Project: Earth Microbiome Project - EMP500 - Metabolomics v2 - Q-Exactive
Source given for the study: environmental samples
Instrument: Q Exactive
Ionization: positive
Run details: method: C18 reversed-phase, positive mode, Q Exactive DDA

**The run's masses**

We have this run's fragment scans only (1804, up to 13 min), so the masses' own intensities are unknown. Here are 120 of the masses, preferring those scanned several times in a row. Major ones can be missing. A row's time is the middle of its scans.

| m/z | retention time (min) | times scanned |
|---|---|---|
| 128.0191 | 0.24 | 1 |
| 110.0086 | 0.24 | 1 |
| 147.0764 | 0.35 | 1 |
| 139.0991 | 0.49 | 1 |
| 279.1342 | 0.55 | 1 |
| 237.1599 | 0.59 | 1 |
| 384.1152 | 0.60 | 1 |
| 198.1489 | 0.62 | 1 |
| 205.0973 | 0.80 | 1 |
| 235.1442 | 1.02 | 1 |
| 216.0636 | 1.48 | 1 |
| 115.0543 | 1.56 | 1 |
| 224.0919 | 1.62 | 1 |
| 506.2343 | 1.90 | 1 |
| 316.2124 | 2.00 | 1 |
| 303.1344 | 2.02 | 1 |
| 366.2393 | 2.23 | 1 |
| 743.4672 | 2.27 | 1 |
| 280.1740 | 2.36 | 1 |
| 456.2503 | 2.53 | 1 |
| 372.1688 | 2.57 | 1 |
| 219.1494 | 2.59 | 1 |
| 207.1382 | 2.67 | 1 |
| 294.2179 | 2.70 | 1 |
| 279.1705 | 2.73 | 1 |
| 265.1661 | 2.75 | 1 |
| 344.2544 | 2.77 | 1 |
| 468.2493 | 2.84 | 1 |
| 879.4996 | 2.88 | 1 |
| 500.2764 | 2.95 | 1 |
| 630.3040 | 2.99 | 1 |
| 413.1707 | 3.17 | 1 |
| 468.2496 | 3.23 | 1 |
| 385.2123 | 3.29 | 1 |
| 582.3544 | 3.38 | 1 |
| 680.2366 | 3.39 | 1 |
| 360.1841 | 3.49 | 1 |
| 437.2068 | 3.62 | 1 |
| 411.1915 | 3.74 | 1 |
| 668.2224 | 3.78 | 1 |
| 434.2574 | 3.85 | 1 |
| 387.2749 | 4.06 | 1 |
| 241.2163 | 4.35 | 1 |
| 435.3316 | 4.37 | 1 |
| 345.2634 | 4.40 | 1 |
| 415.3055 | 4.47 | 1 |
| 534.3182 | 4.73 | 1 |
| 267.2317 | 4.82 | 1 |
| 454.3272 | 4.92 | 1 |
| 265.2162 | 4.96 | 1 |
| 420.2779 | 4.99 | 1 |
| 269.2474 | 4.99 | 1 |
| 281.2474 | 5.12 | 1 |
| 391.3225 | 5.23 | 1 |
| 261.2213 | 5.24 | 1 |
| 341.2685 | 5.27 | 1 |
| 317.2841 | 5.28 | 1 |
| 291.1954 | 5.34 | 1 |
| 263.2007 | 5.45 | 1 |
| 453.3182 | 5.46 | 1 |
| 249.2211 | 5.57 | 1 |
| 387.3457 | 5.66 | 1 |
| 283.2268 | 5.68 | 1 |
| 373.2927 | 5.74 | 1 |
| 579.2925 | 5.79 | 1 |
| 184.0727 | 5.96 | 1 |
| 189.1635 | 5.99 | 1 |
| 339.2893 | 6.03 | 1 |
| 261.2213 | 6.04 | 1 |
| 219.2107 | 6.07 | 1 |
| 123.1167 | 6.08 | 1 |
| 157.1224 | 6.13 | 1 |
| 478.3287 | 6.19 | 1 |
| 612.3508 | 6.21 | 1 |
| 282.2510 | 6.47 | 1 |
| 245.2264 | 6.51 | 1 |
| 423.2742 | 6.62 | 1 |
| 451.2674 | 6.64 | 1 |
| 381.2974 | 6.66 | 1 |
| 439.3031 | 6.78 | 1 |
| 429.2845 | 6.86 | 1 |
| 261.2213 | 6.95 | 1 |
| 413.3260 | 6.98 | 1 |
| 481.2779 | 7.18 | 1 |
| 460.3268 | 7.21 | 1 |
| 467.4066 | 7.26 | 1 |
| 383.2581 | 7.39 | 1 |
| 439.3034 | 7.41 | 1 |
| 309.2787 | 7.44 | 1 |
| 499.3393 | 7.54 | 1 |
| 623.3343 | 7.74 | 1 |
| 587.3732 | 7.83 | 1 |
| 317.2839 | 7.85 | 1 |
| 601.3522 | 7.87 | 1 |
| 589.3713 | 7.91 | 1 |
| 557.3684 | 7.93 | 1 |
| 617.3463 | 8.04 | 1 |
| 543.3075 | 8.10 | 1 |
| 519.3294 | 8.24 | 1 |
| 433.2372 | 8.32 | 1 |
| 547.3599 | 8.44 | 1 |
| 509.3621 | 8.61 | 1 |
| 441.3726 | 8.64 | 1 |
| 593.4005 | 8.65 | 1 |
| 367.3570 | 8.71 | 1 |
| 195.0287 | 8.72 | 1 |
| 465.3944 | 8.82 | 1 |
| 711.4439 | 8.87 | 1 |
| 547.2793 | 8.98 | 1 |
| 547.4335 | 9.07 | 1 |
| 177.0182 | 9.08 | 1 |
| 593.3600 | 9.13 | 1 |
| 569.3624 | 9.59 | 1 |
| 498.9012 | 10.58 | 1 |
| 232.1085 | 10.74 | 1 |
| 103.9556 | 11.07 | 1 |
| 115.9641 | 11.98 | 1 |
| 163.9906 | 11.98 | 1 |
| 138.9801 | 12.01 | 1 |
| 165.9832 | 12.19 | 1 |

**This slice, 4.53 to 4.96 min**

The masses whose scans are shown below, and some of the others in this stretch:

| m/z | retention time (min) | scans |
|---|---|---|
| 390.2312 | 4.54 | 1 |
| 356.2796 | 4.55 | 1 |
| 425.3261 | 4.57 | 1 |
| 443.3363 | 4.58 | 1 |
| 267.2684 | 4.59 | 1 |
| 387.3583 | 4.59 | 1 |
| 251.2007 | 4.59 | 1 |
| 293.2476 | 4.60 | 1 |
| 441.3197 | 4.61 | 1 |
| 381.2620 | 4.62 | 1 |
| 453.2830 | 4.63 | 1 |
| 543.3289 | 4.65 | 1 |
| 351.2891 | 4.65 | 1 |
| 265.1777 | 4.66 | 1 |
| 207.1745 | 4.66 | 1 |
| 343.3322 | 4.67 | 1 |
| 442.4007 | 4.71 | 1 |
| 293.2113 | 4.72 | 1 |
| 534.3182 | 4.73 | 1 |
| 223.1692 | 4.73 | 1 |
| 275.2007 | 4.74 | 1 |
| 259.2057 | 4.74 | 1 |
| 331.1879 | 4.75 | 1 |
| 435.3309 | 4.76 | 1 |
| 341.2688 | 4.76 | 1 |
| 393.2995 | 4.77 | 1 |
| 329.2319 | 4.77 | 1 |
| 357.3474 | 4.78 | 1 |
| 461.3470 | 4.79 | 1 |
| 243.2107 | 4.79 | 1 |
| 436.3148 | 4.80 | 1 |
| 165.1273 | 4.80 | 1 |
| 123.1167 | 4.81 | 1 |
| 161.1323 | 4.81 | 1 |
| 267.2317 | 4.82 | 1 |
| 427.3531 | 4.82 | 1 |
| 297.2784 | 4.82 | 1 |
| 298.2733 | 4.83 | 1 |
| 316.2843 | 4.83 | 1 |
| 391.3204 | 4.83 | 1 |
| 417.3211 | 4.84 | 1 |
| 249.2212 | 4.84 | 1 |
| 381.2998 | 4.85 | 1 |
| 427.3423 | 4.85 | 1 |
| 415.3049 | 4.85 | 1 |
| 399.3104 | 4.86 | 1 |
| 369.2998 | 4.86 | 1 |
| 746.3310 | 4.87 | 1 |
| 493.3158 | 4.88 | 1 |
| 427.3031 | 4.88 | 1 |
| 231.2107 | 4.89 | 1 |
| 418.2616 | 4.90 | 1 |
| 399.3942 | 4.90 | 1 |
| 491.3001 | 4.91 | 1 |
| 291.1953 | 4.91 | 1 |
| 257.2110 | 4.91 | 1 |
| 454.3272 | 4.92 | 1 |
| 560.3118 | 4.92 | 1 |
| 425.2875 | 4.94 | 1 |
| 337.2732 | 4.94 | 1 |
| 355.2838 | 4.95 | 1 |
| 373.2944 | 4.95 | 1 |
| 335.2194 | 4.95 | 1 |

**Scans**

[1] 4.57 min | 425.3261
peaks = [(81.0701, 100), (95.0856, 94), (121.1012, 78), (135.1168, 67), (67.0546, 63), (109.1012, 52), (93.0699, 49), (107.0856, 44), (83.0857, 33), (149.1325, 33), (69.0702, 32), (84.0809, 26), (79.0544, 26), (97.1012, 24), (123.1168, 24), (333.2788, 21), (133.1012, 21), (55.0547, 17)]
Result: Level 4: C25H44O5 | [M+H]+.
Peaks: 55.0547 C4H7+ | 67.0546 C5H7+ | 69.0702 C5H9+ | 79.0544 C6H7+ | 81.0701 C6H9+ | 83.0857 C6H11+ | 93.0699 C7H9+ | 95.0856 C7H11+ | 97.1012 C7H13+ | 107.0856 C8H11+ | 109.1012 C8H13+ | 123.1168 C9H15+ | 133.1012 C10H13+ | 149.1325 C11H17+ | 333.2788 C22H37O2+ loss of C3H8O3

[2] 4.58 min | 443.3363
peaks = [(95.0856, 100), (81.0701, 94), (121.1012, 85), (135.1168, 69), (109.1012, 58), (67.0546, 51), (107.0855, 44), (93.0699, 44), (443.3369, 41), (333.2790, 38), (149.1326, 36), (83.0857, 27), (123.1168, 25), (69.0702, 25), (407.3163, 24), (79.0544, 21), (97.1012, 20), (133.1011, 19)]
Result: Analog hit: MG 18:2 | [M+H]+ | delta +88.0524 | +C4H8O2. 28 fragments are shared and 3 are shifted. So [M+H]+ of C25H46O6. The formula is firmer than the structure.
Peaks: 79.0544 C6H7+ | 81.0701 C6H9+ | 83.0857 C6H11+ | 93.0699 C7H9+ | 95.0856 C7H11+ | 97.1012 C7H13+ | 107.0855 C8H11+ | 109.1012 C8H13+ | 123.1168 C9H15+ | 133.1011 C10H13+ | 149.1326 C11H17+ | 333.2790 C22H37O2+ | 443.3369 precursor

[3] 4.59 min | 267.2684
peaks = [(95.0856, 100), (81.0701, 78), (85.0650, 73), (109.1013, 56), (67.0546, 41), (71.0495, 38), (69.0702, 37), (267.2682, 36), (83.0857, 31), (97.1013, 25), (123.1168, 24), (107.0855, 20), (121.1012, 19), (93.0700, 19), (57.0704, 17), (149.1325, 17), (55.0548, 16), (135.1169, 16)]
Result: Ion formula C18H35O+; adduct and structure open. Confidence 1.00. Class: Fatty Acyls.
Peaks: 55.0548 C4H7+ | 57.0704 C4H9+ | 67.0546 C5H7+ | 69.0702 C5H9+ | 71.0495 C4H7O+ | 81.0701 C6H9+ | 83.0857 C6H11+ | 85.0650 C5H9O+ | 93.0700 C7H9+ | 95.0856 C7H11+ | 97.1013 C7H13+ | 107.0855 C8H11+ | 109.1013 C8H13+ | 123.1168 C9H15+ | 267.2682 precursor

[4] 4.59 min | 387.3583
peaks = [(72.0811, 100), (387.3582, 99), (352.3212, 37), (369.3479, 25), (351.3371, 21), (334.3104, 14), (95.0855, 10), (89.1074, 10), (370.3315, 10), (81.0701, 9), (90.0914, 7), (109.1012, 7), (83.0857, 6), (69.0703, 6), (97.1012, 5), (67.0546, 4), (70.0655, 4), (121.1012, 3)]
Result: C22H47N2O3+; most likely C22H46N2O3 as [M+H]+. No structure assigned. Confidence 0.98.
Peaks: 67.0546 C5H7+ | 69.0703 C5H9+ | 72.0811 C4H10N+ | 81.0701 C6H9+ | 83.0857 C6H11+ | 89.1074 C4H13N2+ | 90.0914 C4H12NO+ | 95.0855 C7H11+ | 97.1012 C7H13+ | 109.1012 C8H13+ | 334.3104 C22H40NO+ loss of 2 H2O + NH3 | 351.3371 C22H43N2O+ loss of 2 H2O | 352.3212 C22H42NO2+ loss of H2O + NH3 | 369.3479 C22H45N2O2+ loss of H2O | 370.3315 C22H44NO3+ loss of NH3 | 387.3582 precursor

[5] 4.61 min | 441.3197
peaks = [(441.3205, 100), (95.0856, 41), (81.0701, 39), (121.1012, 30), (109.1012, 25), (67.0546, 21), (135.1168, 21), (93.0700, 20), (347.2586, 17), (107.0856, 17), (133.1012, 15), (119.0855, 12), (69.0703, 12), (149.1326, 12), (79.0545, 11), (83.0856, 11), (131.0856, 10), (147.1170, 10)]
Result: Formula candidates: C25H45O6+ 0.86. The first would be C25H44O6 as [M+H]+. If C25H45O6+: assigned product ions: 347.2586 C22H35O3+, 149.1326 C11H17+, 147.1170 C11H15+, 133.1012 C10H13+, 131.0856 C10H11+, 119.0855 C9H11+, 109.1012 C8H13+, 107.0856 C8H11+, 95.0856 C7H11+, 93.0700 C7H9+, 83.0856 C6H11+, 81.0701 C6H9+, 79.0545 C6H7+, 69.0703 C5H9+, 67.0546 C5H7+.

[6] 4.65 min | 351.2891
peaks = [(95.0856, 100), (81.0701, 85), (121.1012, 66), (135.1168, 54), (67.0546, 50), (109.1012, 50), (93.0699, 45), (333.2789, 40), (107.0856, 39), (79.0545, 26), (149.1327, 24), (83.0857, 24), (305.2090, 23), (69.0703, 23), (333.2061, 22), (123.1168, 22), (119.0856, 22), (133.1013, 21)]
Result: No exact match. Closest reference: FA 18:1;O2 ([M+H-H2O]+ 297.2424), shifted by +54.0470 (+C4H6). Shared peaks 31, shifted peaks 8. That gives C22H39O3+. Treat the relationship as a lead only.
Peaks: 67.0546 C5H7+ | 69.0703 C5H9+ | 79.0545 C6H7+ | 81.0701 C6H9+ | 83.0857 C6H11+ | 93.0699 C7H9+ | 95.0856 C7H11+ | 107.0856 C8H11+ | 109.1012 C8H13+ | 119.0856 C9H11+ | 123.1168 C9H15+ | 133.1013 C10H13+ | 149.1327 C11H17+ | 333.2789 C22H37O2+ loss of H2O

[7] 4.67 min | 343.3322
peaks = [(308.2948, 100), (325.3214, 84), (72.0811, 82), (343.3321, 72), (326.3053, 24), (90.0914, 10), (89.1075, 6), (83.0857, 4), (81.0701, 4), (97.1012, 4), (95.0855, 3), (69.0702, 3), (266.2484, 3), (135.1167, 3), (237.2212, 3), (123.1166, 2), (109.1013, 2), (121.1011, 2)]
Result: Level 3: related to the [M+H]+ ion of 3-hydroxylauroyl putrescine, CCCCCCCCCC(O)CC(=O)NCCCCN, with +C4H8 (+56.0626 Da). (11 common, 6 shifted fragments) Formula C20H42N2O2, [M+H]+. Reads as C4H8 more (longer chain). The link is tentative.
Peaks: 69.0702 C5H9+ | 72.0811 C4H10N+ | 81.0701 C6H9+ | 83.0857 C6H11+ | 89.1075 C4H13N2+ | 95.0855 C7H11+ | 97.1012 C7H13+ | 266.2484 C17H32NO+ | 308.2948 C20H38NO+ loss of H2O + NH3 | 325.3214 C20H41N2O+ loss of H2O | 326.3053 C20H40NO2+ loss of NH3 | 343.3321 precursor

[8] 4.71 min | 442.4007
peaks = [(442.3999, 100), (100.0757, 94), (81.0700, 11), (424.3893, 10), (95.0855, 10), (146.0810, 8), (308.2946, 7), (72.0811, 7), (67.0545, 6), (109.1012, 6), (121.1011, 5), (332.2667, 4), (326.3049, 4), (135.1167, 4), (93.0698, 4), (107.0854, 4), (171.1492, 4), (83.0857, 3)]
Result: Ion formula probably C25H52N3O3+. Confidence 0.54.
Peaks: 67.0545 C5H7+ | 72.0811 C4H10N+ | 81.0700 C6H9+ | 93.0698 C7H9+ | 95.0855 C7H11+ | 100.0757 C5H10NO+ | 107.0854 C8H11+ | 109.1012 C8H13+ | 146.0810 C6H12NO3+ | 308.2946 C20H38NO+ | 326.3049 C20H40NO2+ | 424.3893 C25H50N3O2+ loss of H2O | 442.3999 precursor

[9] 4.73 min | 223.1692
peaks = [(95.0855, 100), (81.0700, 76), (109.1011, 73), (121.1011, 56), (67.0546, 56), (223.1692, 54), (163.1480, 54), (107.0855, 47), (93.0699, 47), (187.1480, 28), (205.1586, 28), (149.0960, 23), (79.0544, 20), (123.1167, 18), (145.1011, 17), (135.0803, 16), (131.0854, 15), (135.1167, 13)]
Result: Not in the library, but it fragments like FA 20:3 offset by -84.0939 = -C6H12. 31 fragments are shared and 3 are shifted. Ion C14H23O2+, neutral C14H22O2. Probably C6H12 fewer (shorter chain); the site is not known. The scaffold is a hypothesis.
Peaks: 67.0546 C5H7+ | 79.0544 C6H7+ | 81.0700 C6H9+ | 93.0699 C7H9+ | 95.0855 C7H11+ | 107.0855 C8H11+ | 109.1011 C8H13+ | 123.1167 C9H15+ | 135.0803 C9H11O+ loss of C5H12O | 145.1011 C11H13+ | 149.0960 C10H13O+ loss of C4H10O | 163.1480 C12H19+ loss of C2H4O2 | 187.1480 C14H19+ loss of 2 H2O | 205.1586 C14H21O+ loss of H2O | 223.1692 precursor

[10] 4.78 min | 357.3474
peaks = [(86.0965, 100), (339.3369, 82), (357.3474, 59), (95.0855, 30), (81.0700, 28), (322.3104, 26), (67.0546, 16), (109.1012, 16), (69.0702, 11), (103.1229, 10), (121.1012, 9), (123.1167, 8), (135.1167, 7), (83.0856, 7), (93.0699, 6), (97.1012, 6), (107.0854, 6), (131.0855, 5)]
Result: Level 4: C21H44N2O2 | [M+H]+.
Peaks: 67.0546 C5H7+ | 69.0702 C5H9+ | 81.0700 C6H9+ | 83.0856 C6H11+ | 86.0965 C5H12N+ | 93.0699 C7H9+ | 95.0855 C7H11+ | 97.1012 C7H13+ | 103.1229 C5H15N2+ | 107.0854 C8H11+ | 109.1012 C8H13+ | 123.1167 C9H15+ | 131.0855 C10H11+ | 322.3104 C21H40NO+ loss of H2O + NH3 | 339.3369 C21H43N2O+ loss of H2O | 357.3474 precursor

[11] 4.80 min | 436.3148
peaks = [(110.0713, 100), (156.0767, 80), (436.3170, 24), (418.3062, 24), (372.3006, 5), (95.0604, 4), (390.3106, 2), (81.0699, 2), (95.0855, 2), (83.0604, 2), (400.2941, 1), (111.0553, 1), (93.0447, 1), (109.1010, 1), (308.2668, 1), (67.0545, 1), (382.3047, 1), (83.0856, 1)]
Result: C24H42N3O4+; most likely C24H41N3O4 as [M+H]+. No structure assigned. Confidence 0.98. Class: Carboxylic acids and derivatives.
Peaks: 110.0713 C5H8N3+ | 156.0767 C6H10N3O2+ | 372.3006 C23H38N3O+ loss of CH2O2 + H2O | 418.3062 C24H40N3O3+ loss of H2O | 436.3170 precursor

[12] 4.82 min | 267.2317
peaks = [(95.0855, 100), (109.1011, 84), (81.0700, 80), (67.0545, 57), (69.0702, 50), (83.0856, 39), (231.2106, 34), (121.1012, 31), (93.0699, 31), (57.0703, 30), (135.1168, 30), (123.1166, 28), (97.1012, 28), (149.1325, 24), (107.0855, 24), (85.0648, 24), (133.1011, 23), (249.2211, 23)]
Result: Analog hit: FA 18:1 | [M+H]+ | delta -16.0313 | -CH4. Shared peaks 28, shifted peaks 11. Ion C17H31O2+, neutral C17H30O2. The scaffold is a hypothesis.
Peaks: 57.0703 C4H9+ | 67.0545 C5H7+ | 69.0702 C5H9+ | 81.0700 C6H9+ | 83.0856 C6H11+ | 85.0648 C5H9O+ | 93.0699 C7H9+ | 95.0855 C7H11+ | 97.1012 C7H13+ | 107.0855 C8H11+ | 109.1011 C8H13+ | 123.1166 C9H15+ | 133.1011 C10H13+ | 149.1325 C11H17+ | 231.2106 C17H27+ loss of 2 H2O | 249.2211 C17H29O+ loss of H2O

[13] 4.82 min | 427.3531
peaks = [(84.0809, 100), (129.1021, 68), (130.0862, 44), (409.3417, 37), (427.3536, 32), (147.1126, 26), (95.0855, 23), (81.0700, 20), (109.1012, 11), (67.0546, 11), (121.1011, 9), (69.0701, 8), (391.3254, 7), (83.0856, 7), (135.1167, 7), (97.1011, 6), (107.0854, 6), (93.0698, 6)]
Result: C24H47N2O4+; most likely C24H46N2O4 as [M+H]+. No structure assigned. Confidence 0.97.
Peaks: 67.0546 C5H7+ | 69.0701 C5H9+ | 81.0700 C6H9+ | 83.0856 C6H11+ | 84.0809 C5H10N+ | 93.0698 C7H9+ | 95.0855 C7H11+ | 97.1011 C7H13+ | 107.0854 C8H11+ | 109.1012 C8H13+ | 129.1021 C6H13N2O+ | 130.0862 C6H12NO2+ | 147.1126 C6H15N2O2+ | 409.3417 C24H45N2O3+ loss of H2O | 427.3536 precursor

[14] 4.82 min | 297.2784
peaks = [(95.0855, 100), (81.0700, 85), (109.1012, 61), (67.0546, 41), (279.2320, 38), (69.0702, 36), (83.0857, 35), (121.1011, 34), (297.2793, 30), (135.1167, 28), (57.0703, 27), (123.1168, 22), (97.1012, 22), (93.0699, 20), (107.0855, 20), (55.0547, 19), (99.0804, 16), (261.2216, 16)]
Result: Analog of FA 18:1; mass difference +14.0157, +CH2. 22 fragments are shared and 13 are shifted. Formula C19H36O2, [M+H]+. Most simply one more CH2 (methylated form or homolog), position undetermined.
Peaks: 55.0547 C4H7+ | 57.0703 C4H9+ | 67.0546 C5H7+ | 69.0702 C5H9+ | 81.0700 C6H9+ | 83.0857 C6H11+ | 93.0699 C7H9+ | 95.0855 C7H11+ | 97.1012 C7H13+ | 99.0804 C6H11O+ | 107.0855 C8H11+ | 109.1012 C8H13+ | 123.1168 C9H15+ | 297.2793 precursor

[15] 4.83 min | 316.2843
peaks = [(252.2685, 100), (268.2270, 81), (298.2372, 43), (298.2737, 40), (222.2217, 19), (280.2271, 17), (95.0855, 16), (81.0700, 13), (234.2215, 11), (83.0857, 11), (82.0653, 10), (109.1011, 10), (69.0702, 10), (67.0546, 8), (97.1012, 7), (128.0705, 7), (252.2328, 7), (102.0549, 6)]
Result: Tentatively CCCCCCCCCCCCCCNC(C(=O)O)C(C)O or a related isomer (C18H37NO3, [M+H]+). Confidence 0.51.
Peaks: 67.0546 C5H7+ | 69.0702 C5H9+ | 81.0700 C6H9+ | 82.0653 C5H8N+ | 83.0857 C6H11+ | 95.0855 C7H11+ | 97.1012 C7H13+ | 102.0549 C4H8NO2+ | 109.1011 C8H13+ | 128.0705 C6H10NO2+ | 222.2217 C15H28N+ | 234.2215 C16H28N+ | 252.2328 C16H30NO+ | 252.2685 C17H34N+ loss of CH2O2 + H2O | 268.2270 C16H30NO2+ | 298.2737 C18H36NO2+ loss of H2O

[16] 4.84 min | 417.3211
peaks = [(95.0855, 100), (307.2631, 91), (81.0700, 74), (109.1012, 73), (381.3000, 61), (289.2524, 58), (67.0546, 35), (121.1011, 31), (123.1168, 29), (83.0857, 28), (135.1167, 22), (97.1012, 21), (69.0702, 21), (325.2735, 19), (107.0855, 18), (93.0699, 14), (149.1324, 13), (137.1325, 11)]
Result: Level 3: related to MG 16:1, with +C4H8O2 (+88.0524 Da). (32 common, 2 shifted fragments) So [M+H]+ of C23H44O6. The scaffold is a hypothesis.
Peaks: 67.0546 C5H7+ | 69.0702 C5H9+ | 81.0700 C6H9+ | 83.0857 C6H11+ | 93.0699 C7H9+ | 95.0855 C7H11+ | 97.1012 C7H13+ | 107.0855 C8H11+ | 109.1012 C8H13+ | 123.1168 C9H15+ | 137.1325 C10H17+ | 149.1324 C11H17+ | 307.2631 C20H35O2+ | 325.2735 C20H37O3+ loss of C3H8O3

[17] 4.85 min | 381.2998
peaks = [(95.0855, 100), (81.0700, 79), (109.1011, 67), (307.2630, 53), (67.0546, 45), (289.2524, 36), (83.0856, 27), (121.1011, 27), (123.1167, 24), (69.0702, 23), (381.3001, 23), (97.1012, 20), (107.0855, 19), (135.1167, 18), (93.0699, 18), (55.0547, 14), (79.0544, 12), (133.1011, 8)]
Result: Comes out with scan 16, and the two masses fit one molecule, C23H44O6, as [M+H]+ there and [M+H-2H2O]+ here. The ion is then C23H41O4+.
Peaks: 55.0547 C4H7+ | 67.0546 C5H7+ | 69.0702 C5H9+ | 79.0544 C6H7+ | 81.0700 C6H9+ | 83.0856 C6H11+ | 93.0699 C7H9+ | 95.0855 C7H11+ | 97.1012 C7H13+ | 107.0855 C8H11+ | 109.1011 C8H13+ | 123.1167 C9H15+ | 133.1011 C10H13+ | 289.2524 C20H33O+ loss of C3H8O3 | 307.2630 C20H35O2+ loss of C3H6O2 | 381.3001 precursor

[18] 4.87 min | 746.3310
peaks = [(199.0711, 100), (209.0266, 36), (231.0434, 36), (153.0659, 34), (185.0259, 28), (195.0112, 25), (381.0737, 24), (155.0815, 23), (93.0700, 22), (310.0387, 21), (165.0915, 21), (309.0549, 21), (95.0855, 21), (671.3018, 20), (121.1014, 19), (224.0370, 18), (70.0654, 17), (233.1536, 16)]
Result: Low-mass fragments fit 165.0915 C10H13O2+, 155.0815 C7H11N2O2+, 153.0659 C7H9N2O2+, 95.0855 C7H11+, 93.0700 C7H9+, 70.0654 C4H8N+. Formula candidates: C41H52N3O6S2+ 0.14.

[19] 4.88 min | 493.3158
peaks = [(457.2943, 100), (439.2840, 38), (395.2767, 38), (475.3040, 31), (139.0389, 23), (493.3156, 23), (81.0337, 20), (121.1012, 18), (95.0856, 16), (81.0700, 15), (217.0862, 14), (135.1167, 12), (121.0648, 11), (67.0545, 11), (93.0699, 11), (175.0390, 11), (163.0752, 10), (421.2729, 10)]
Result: Ion formula C28H45O7+; adduct and structure open. Confidence 0.96.
Peaks: 67.0545 C5H7+ | 81.0337 C5H5O+ | 81.0700 C6H9+ | 93.0699 C7H9+ | 95.0856 C7H11+ | 121.0648 C8H9O+ | 139.0389 C7H7O3+ | 163.0752 C10H11O2+ | 175.0390 C10H7O3+ | 217.0862 C13H13O3+ | 421.2729 C28H37O3+ | 439.2840 C28H39O4+ loss of 3 H2O | 457.2943 C28H41O5+ loss of 2 H2O | 475.3040 C28H43O6+ loss of H2O | 493.3156 precursor

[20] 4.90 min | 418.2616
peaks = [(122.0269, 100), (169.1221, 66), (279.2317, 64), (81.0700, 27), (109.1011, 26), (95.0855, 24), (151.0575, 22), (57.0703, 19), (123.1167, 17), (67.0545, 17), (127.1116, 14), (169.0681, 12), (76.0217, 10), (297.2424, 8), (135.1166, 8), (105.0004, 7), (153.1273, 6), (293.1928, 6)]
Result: C21H40NO5S+; most likely C21H39NO5S as [M+H]+. No structure assigned. Confidence 0.95.
Peaks: 57.0703 C4H9+ | 67.0545 C5H7+ | 76.0217 C2H6NS+ | 81.0700 C6H9+ | 95.0855 C7H11+ | 105.0004 C3H5O2S+ | 109.1011 C8H13+ | 122.0269 C3H8NO2S+ | 123.1167 C9H15+ | 127.1116 C8H15O+ | 151.0575 C9H11S+ | 153.1273 C10H17O+ | 169.0681 C9H13OS+ | 169.1221 C10H17O2+ | 279.2317 C18H31O2+ | 293.1928 C18H29OS+ | 297.2424 C18H33O3+

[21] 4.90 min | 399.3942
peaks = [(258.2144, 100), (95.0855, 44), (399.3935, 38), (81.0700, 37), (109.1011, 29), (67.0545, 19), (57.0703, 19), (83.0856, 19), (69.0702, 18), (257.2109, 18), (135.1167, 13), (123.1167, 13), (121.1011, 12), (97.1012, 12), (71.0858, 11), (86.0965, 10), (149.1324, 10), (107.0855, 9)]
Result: Low-mass fragments fit 149.1324 C11H17+, 123.1167 C9H15+, 109.1011 C8H13+, 107.0855 C8H11+, 97.1012 C7H13+, 95.0855 C7H11+, 86.0965 C5H12N+, 83.0856 C6H11+, 81.0700 C6H9+, 71.0858 C5H11+, 69.0702 C5H9+, 67.0545 C5H7+, 57.0703 C4H9+.

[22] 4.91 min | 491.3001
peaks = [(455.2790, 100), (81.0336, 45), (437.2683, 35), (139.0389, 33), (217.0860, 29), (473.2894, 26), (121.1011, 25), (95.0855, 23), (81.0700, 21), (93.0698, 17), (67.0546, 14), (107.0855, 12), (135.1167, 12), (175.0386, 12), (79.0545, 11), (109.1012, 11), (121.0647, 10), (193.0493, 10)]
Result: Ion formula C28H43O7+; adduct and structure open. Confidence 0.99.
Peaks: 67.0546 C5H7+ | 79.0545 C6H7+ | 81.0336 C5H5O+ | 81.0700 C6H9+ | 93.0698 C7H9+ | 95.0855 C7H11+ | 107.0855 C8H11+ | 109.1012 C8H13+ | 121.0647 C8H9O+ | 139.0389 C7H7O3+ | 175.0386 C10H7O3+ | 193.0493 C10H9O4+ | 217.0860 C13H13O3+ | 437.2683 C28H37O4+ loss of 3 H2O | 455.2790 C28H39O5+ loss of 2 H2O | 473.2894 C28H41O6+ loss of H2O

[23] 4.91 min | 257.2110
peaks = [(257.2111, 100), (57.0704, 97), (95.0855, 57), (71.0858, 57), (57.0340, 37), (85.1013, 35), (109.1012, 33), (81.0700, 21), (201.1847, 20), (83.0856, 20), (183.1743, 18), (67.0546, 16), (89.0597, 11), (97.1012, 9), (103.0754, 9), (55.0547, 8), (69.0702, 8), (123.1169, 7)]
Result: Ion formula C15H29O3+; adduct and structure open. Confidence 1.00.
Peaks: 55.0547 C4H7+ | 57.0340 C3H5O+ | 57.0704 C4H9+ | 67.0546 C5H7+ | 69.0702 C5H9+ | 71.0858 C5H11+ | 81.0700 C6H9+ | 83.0856 C6H11+ | 85.1013 C6H13+ | 95.0855 C7H11+ | 97.1012 C7H13+ | 103.0754 C5H11O2+ | 109.1012 C8H13+ | 123.1169 C9H15+ | 183.1743 C12H23O+ loss of C3H6O2 | 201.1847 C12H25O2+ loss of C3H4O | 257.2111 precursor

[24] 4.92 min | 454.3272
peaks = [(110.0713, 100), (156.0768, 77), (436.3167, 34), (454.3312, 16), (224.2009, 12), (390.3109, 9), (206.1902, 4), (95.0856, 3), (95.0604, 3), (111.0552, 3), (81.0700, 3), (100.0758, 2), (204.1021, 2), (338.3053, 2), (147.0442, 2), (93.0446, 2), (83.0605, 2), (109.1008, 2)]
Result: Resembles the [M+H]+ spectrum of His-CDCA (CC(CCC(=O)NC(Cc1c[nH]cn1)C(=O)O)C1CCC2C3C(O)CC4CC(O)CCC4(C)C3CCC12C, m/z 530.3588); the precursor differs by -C6H4. (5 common, 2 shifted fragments) Ion C24H44N3O5+, neutral C24H43N3O5. The link is tentative.
Peaks: 83.0605 C4H7N2+ | 93.0446 C5H5N2+ | 95.0604 C5H7N2+ | 110.0713 C5H8N3+ | 156.0768 C6H10N3O2+ | 390.3109 C23H40N3O2+ loss of CH2O2 + H2O | 436.3167 C24H42N3O4+ loss of H2O | 454.3312 precursor

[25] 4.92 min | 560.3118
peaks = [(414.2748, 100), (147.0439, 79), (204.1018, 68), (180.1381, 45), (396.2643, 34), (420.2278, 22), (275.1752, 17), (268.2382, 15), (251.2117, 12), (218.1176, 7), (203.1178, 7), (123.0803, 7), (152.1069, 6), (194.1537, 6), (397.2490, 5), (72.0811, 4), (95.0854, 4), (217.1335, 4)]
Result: Ion formula probably C33H42N3O5+. Confidence 0.66.
Peaks: 72.0811 C4H10N+ | 95.0854 C7H11+ | 123.0803 C8H11O+ | 147.0439 C9H7O2+ | 152.1069 C9H14NO+ | 180.1381 C11H18NO+ | 194.1537 C12H20NO+ | 203.1178 C12H15N2O+ | 204.1018 C12H14NO2+ | 218.1176 C13H16NO2+ | 251.2117 C15H27N2O+ | 268.2382 C15H30N3O+ | 275.1752 C16H23N2O2+ | 396.2643 C24H34N3O2+ | 397.2490 C24H33N2O3+ | 414.2748 C24H36N3O3+ | 420.2278 C25H30N3O3+

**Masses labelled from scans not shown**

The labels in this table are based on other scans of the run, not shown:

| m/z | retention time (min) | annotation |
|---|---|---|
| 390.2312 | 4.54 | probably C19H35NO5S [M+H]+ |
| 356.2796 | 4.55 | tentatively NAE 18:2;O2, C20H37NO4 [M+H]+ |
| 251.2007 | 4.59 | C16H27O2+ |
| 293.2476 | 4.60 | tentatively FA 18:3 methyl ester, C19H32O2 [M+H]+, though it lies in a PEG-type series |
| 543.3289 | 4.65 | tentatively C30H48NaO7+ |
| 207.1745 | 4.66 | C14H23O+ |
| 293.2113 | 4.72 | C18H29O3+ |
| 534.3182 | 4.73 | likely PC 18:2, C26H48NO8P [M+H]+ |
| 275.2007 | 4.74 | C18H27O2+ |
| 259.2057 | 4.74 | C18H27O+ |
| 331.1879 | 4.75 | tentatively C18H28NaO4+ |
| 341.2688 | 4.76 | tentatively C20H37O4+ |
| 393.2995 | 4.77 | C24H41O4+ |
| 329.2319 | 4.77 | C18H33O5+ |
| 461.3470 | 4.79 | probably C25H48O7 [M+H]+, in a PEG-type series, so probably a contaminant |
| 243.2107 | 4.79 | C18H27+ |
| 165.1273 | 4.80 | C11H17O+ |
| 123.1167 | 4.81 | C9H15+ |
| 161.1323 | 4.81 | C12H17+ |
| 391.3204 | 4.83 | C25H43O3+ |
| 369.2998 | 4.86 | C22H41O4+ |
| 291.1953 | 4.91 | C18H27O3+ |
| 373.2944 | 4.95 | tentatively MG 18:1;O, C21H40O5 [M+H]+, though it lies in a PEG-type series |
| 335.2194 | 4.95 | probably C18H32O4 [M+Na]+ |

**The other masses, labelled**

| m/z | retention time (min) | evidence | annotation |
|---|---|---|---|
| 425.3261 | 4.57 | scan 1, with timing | probably [M+H-H2O]+ of the molecule that gives 443.3363 (C25H46O6), in a PEG-type series, so probably a contaminant |
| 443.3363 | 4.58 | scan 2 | probably C25H46O6 [M+H]+, in a PEG-type series, so probably a contaminant |
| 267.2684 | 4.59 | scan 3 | C18H35O+ |
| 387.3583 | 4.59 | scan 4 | probably C22H46N2O3 [M+H]+ |
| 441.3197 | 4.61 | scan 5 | not assigned |
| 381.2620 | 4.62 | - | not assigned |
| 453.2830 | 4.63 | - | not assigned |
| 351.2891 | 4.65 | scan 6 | C22H39O3+ |
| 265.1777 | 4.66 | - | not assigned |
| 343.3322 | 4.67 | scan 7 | probably C20H42N2O2 [M+H]+ |
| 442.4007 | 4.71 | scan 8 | tentatively C25H52N3O3+ |
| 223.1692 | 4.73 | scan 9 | C14H23O2+ |
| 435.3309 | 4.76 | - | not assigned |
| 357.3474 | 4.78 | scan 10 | probably C21H44N2O2 [M+H]+ |
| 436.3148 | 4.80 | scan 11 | probably C24H41N3O4 [M+H]+ |
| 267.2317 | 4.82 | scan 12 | probably C17H30O2 [M+H]+, in a PEG-type series, so probably a contaminant |
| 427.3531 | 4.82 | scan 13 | probably C24H46N2O4 [M+H]+ |
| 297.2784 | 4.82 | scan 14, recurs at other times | probably C19H36O2 [M+H]+ (perhaps background, or a peak's tail) |
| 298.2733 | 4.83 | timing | probably [M+H-H2O]+ of the molecule that gives 316.2843 (tentatively CCCCCCCCCCCCCCNC(C(=O)O)C(C)O or an isomer) |
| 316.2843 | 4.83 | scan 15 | tentatively CCCCCCCCCCCCCCNC(C(=O)O)C(C)O or an isomer, C18H37NO3 [M+H]+ |
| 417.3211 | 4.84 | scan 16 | probably C23H44O6 [M+H]+, in a PEG-type series, so probably a contaminant |
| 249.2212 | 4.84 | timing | probably [M+H-H2O]+ of the molecule that gives 267.2317 (C17H30O2), in a PEG-type series, so probably a contaminant |
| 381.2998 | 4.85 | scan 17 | probably C23H41O4+, in a PEG-type series, so probably a contaminant |
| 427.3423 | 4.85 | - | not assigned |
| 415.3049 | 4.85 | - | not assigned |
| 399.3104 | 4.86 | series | probably a PEG-type polymer or detergent, one of a series with steps of C2H4O |
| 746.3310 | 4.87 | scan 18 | not assigned |
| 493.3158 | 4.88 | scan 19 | C28H45O7+ |
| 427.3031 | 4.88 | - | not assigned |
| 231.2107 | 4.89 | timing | probably [M+H-2H2O]+ of the molecule that gives 267.2317 (C17H30O2), in a PEG-type series, so probably a contaminant |
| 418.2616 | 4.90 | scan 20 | probably C21H39NO5S [M+H]+ |
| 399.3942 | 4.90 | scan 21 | not assigned |
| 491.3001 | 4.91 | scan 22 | C28H43O7+ |
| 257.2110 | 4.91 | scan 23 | C15H29O3+ |
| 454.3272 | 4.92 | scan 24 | probably C24H43N3O5 [M+H]+ |
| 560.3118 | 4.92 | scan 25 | tentatively C33H42N3O5+ |
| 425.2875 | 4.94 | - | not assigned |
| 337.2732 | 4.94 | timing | probably [M+H-2H2O]+ of the molecule that gives 373.2944 (tentatively MG 18:1;O), though it lies in a PEG-type series |
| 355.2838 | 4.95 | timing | probably [M+H-H2O]+ of the molecule that gives 373.2944 (tentatively MG 18:1;O), though it lies in a PEG-type series |

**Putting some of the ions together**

- At 4.58 min, 2 masses probably come from one molecule, C25H46O6, in a PEG-type series, so probably a contaminant: 443.3363 [M+H]+ and 425.3261 [M+H-H2O]+.
- At 4.82 min, 3 masses probably come from one molecule, C17H30O2, in a PEG-type series, so probably a contaminant: 267.2317 [M+H]+, 249.2212 [M+H-H2O]+ and 231.2107 [M+H-2H2O]+.
- At 4.83 min, 2 masses probably come from one molecule, tentatively CCCCCCCCCCCCCCNC(C(=O)O)C(C)O or an isomer (C18H37NO3): 316.2843 [M+H]+ and 298.2733 [M+H-H2O]+.
- At 4.95 min, 3 masses probably come from one molecule, tentatively MG 18:1;O (C21H40O5), though it lies in a PEG-type series: 373.2944 [M+H]+, 355.2838 [M+H-H2O]+ and 337.2732 [M+H-2H2O]+.